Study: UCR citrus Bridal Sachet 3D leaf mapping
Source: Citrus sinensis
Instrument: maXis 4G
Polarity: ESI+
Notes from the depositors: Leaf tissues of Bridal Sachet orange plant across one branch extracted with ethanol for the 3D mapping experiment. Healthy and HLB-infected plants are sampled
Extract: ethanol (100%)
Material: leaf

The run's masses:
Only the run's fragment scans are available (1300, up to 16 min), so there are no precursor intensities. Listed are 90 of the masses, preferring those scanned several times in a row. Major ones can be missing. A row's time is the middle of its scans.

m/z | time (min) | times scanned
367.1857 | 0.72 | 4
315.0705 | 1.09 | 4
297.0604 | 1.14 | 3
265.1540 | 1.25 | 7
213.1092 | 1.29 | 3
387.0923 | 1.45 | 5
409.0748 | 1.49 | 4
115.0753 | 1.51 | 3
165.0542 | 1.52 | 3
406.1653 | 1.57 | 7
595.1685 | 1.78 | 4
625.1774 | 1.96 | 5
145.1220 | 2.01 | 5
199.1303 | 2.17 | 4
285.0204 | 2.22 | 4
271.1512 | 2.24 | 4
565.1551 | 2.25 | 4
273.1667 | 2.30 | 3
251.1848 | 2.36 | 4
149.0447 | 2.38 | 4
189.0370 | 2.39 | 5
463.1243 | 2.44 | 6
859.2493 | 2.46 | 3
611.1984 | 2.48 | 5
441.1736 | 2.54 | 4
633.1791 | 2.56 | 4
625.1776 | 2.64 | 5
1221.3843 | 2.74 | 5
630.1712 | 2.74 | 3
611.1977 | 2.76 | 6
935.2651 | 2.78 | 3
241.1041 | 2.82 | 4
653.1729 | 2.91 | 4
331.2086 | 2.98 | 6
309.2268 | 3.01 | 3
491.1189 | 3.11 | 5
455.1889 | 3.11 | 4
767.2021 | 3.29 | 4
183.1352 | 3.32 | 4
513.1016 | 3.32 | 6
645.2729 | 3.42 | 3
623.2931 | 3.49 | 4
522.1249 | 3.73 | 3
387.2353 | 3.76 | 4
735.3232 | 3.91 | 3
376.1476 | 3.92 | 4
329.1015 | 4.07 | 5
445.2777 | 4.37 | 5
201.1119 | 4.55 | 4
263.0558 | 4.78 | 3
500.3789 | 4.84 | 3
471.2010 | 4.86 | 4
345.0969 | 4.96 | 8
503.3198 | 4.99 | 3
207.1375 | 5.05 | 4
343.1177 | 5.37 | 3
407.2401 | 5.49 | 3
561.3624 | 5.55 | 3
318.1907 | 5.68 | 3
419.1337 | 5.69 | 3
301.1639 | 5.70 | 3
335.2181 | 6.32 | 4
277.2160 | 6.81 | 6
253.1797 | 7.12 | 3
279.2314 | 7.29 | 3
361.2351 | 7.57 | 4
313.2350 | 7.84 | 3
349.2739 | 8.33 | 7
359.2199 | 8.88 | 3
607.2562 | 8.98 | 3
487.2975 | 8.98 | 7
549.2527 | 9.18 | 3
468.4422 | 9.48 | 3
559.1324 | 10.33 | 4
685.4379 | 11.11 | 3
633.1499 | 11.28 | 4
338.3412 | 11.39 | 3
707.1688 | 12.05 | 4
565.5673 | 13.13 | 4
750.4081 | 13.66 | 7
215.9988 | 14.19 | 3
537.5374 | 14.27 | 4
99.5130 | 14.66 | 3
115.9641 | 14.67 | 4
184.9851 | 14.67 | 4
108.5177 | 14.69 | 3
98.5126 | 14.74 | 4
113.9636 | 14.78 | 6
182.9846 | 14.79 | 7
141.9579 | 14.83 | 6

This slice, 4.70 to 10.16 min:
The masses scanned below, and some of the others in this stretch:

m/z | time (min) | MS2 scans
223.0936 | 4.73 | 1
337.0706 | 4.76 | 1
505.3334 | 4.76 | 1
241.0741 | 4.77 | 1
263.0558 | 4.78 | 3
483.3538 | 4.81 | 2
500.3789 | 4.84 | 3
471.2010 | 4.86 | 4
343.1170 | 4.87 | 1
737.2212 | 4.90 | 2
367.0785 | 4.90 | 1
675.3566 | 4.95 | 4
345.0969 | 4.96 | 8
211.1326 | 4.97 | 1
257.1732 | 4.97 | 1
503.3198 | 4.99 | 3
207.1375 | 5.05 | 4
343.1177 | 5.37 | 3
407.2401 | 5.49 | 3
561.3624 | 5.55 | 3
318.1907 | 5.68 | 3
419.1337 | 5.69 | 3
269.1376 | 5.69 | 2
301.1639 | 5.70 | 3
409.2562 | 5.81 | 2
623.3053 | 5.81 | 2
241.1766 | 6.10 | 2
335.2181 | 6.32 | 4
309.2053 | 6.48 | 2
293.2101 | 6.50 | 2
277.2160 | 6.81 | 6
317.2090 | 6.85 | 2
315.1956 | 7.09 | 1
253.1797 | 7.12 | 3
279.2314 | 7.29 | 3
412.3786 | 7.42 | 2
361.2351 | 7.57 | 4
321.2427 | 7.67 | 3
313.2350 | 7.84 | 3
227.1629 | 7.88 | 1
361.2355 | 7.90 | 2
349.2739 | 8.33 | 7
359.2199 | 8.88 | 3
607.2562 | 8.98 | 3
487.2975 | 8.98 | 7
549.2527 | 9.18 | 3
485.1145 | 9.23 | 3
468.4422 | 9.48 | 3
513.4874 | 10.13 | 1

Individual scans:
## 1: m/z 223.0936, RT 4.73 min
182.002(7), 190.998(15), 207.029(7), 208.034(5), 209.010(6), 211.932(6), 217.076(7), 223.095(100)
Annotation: Likely siloxane background ion. A better scan would help confirm this.

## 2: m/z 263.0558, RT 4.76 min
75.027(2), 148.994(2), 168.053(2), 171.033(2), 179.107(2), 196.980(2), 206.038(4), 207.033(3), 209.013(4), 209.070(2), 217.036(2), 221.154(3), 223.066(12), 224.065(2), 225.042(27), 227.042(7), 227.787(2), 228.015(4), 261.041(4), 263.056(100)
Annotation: Likely siloxane background ion. A better scan would help confirm this.

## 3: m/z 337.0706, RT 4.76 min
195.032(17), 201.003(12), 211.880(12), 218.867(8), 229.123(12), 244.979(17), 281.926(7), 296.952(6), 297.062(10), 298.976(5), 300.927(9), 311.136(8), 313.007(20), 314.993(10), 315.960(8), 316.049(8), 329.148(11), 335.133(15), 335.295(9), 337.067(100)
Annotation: The ion is C17H14NaO6+. This ion alone may not settle the call.

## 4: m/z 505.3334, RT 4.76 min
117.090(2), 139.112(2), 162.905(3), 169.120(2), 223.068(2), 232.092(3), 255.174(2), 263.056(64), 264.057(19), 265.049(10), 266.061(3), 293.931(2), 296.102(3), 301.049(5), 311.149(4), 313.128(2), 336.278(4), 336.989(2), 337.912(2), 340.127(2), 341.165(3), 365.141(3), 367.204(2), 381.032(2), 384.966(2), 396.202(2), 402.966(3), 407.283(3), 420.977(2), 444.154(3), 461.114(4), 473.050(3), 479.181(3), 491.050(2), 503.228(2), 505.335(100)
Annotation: Tentative composition C24H50NaO9+. This ion alone may not settle the call.

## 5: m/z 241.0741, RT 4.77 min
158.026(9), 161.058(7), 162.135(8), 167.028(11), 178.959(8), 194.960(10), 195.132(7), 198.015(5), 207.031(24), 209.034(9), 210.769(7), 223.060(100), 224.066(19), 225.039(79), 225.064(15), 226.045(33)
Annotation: Likely siloxane background ion. A better scan would help confirm this.

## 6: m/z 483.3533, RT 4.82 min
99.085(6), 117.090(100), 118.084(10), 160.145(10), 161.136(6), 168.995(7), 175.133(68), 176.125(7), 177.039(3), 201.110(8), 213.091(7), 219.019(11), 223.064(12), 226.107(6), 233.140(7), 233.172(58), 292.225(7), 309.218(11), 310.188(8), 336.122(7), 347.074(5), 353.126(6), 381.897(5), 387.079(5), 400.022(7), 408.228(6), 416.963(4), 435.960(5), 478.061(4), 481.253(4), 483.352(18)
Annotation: Likely PPG (8), CC(O)COC(C)COC(C)COC(C)COC(C)COC(C)COC(C)COC(C)CO (C24H50O9, [M+H]+). Class: Organooxygen compounds.
Structure candidates for C24H50O9 [M+H]+, most likely first:
PPG (8), CC(O)COC(C)COC(C)COC(C)COC(C)COC(C)COC(C)COC(C)CO 0.82
CC(O)COC(C)COC(C)COC(C)COCC(C)OCC(C)OCC(C)OCC(C)O 0.03
not listed 0.15
Assigned peaks:
483.352: C24H51O9+ precursor
233.172: C12H25O4+
233.140: C11H21O5+
201.110: C10H17O4+
175.133: C9H19O3+
117.090: C6H13O2+

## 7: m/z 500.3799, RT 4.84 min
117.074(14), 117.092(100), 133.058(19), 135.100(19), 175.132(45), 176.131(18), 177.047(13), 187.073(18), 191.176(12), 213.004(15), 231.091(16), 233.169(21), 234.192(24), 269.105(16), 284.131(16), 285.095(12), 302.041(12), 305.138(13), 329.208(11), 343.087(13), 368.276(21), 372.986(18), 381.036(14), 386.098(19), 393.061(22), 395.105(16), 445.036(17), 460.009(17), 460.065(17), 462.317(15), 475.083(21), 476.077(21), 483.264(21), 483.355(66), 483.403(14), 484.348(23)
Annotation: Elutes with scan 6, and the two masses fit one molecule, C24H50O9, as [M+H]+ there and [M+NH4]+ here. That would make the ion C24H54NO9+.

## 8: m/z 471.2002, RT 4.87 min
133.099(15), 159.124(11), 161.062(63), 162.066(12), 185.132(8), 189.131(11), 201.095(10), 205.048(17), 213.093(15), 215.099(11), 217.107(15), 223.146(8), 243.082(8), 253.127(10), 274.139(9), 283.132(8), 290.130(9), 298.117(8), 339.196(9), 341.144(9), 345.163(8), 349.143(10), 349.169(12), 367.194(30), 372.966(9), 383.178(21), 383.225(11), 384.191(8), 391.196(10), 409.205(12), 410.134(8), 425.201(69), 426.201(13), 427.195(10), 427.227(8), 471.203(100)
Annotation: The ion is C26H31O8+.

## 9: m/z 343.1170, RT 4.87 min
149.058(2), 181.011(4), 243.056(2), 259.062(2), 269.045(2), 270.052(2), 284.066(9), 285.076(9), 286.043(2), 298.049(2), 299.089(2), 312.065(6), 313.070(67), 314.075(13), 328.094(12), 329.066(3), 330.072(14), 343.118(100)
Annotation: [M+H]+ of C19H18O6; probably 6-Demethoxytangeretin, COc1ccc(-c2cc(=O)c3c(OC)cc(OC)c(OC)c3o2)cc1 or a near isomer. Class: Flavonoids.
Structure candidates for C19H18O6 [M+H]+, most likely first:
6-Demethoxytangeretin, COc1ccc(-c2cc(=O)c3c(OC)cc(OC)c(OC)c3o2)cc1 0.23
Scutellarein tetramethyl ether, COc1ccc(-c2cc(=O)c3c(OC)c(OC)c(OC)cc3o2)cc1 0.11
COc1ccc(-c2coc3c(OC)c(OC)cc(OC)c3c2=O)cc1 0.04
not listed 0.62
Assigned peaks:
343.118: C19H19O6+ precursor
313.070: C17H13O6+
285.076: C16H13O5+
181.011: C8H5O5+

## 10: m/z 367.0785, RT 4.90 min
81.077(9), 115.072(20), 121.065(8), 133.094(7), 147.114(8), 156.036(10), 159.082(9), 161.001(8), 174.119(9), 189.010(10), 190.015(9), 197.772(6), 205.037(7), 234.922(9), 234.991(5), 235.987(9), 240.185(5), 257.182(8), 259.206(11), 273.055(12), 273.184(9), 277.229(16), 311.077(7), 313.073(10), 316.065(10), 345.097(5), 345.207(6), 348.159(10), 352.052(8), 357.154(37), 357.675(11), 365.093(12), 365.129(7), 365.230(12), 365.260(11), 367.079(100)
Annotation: Tentative composition C18H16NaO7+. A better scan would help confirm this. Some main peaks are unassigned, so the spectrum may be mixed.

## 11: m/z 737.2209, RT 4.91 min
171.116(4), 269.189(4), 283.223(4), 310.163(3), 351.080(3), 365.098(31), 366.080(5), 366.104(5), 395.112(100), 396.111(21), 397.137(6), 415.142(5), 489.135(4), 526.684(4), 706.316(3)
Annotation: Tentative composition C32H42NaO18+. A better scan would help confirm this.

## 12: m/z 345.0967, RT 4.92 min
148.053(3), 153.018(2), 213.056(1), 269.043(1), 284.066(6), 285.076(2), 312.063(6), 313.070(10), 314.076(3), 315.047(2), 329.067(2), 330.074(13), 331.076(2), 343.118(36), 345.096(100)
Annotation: The ion is C18H17O7+.

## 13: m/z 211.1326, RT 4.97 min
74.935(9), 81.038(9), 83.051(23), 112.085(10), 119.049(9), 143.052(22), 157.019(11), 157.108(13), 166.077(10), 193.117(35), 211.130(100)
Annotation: Tentative composition C12H19O3+. A better scan would help confirm this.

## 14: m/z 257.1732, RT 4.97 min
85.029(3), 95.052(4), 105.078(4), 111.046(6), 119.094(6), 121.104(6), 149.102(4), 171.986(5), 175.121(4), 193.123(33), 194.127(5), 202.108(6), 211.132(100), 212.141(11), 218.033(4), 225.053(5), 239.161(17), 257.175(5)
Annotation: Tentative composition C14H25O4+. A better scan would help confirm this.
Assigned peaks:
257.175: C14H25O4+ precursor
211.132: C12H19O3+
193.123: C12H17O2+

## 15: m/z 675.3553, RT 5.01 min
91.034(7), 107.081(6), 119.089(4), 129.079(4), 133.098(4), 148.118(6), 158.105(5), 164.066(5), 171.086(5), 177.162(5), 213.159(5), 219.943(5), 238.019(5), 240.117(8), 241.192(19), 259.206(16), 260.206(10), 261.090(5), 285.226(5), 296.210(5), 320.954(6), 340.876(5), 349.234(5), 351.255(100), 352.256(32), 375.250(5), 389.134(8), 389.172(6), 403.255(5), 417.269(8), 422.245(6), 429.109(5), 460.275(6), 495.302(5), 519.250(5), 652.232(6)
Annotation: Tentative composition C33H55O14+. A better scan would help confirm this.

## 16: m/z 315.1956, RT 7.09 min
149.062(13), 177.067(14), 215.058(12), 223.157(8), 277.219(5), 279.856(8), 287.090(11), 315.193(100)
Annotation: Tentative composition C18H28NaO3+. This ion alone may not settle the call.

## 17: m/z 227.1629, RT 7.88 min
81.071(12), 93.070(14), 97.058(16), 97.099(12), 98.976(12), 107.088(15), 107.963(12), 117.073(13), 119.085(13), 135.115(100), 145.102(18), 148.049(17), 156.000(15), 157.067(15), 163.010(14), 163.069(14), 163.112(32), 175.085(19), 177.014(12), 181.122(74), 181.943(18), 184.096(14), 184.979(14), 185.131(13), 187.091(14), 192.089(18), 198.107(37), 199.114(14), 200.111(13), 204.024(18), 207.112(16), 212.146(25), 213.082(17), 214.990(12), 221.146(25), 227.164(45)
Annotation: The ion is C13H23O3+. A better scan would help confirm this. Some main peaks are unassigned, so the spectrum may be mixed.

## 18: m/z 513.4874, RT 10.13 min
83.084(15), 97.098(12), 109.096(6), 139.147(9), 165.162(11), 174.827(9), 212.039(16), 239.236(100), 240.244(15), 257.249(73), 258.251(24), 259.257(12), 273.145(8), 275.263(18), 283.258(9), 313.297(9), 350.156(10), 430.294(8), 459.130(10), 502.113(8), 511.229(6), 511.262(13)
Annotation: Tentative composition C32H65O4+.

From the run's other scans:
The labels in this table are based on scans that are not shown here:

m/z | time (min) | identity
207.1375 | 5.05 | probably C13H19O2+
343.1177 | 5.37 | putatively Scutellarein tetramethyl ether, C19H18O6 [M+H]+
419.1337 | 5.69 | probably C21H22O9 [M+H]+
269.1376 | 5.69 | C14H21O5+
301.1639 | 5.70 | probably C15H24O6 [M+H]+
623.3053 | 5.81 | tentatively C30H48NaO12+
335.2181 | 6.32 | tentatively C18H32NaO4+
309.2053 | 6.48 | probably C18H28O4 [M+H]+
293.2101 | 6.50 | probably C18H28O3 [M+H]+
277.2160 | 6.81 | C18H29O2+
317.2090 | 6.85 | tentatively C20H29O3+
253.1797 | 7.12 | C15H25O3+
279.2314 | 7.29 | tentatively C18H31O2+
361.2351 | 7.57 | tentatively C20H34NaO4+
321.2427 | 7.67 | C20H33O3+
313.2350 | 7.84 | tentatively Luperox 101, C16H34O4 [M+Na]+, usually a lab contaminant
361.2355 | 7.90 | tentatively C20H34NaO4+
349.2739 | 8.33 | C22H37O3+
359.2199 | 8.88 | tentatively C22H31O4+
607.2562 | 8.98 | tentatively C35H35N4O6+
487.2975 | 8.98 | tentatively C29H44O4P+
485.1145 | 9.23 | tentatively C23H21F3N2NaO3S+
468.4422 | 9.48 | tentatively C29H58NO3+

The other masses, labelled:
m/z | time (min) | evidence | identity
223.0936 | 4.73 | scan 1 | probably a siloxane background ion
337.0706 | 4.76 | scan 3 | probably C17H14NaO6+
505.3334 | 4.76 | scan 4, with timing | probably [M+Na]+ of the molecule that gives 483.3538 (likely PPG (8)), usually a lab contaminant
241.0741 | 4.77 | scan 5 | probably a siloxane background ion
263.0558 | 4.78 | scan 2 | probably a siloxane background ion
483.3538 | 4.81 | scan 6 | likely PPG (8), C24H50O9 [M+H]+, usually a lab contaminant
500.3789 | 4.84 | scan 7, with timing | probably [M+NH4]+ of the molecule that gives 483.3538 (likely PPG (8)), usually a lab contaminant
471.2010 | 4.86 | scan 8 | probably C26H31O8+
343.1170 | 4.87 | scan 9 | likely 6-Demethoxytangeretin or an isomer, C19H18O6 [M+H]+
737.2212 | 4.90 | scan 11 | tentatively C32H42NaO18+
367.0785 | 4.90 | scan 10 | tentatively C18H16NaO7+ (the spectrum may be mixed)
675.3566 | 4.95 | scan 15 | tentatively C33H55O14+
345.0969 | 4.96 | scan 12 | probably C18H17O7+
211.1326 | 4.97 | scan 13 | tentatively C12H19O3+
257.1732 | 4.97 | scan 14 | tentatively C14H25O4+
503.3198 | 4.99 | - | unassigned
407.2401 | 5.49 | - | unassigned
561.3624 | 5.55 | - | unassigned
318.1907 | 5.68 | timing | probably [M+NH4]+ of the molecule that gives 301.1639 (C15H24O6)
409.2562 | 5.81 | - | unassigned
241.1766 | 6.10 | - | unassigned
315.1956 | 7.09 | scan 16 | tentatively C18H28NaO3+
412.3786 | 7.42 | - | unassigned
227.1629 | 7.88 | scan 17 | probably C13H23O3+ (the spectrum may be mixed)
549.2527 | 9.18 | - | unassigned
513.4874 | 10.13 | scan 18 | tentatively C32H65O4+

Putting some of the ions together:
- At 4.81 min, 3 masses probably come from one molecule, likely PPG (8) (C24H50O9), usually a lab contaminant: 483.3538 [M+H]+, 505.3334 [M+Na]+ and 500.3789 [M+NH4]+.
- At 5.70 min, 2 masses probably come from one molecule, C15H24O6: 301.1639 [M+H]+ and 318.1907 [M+NH4]+.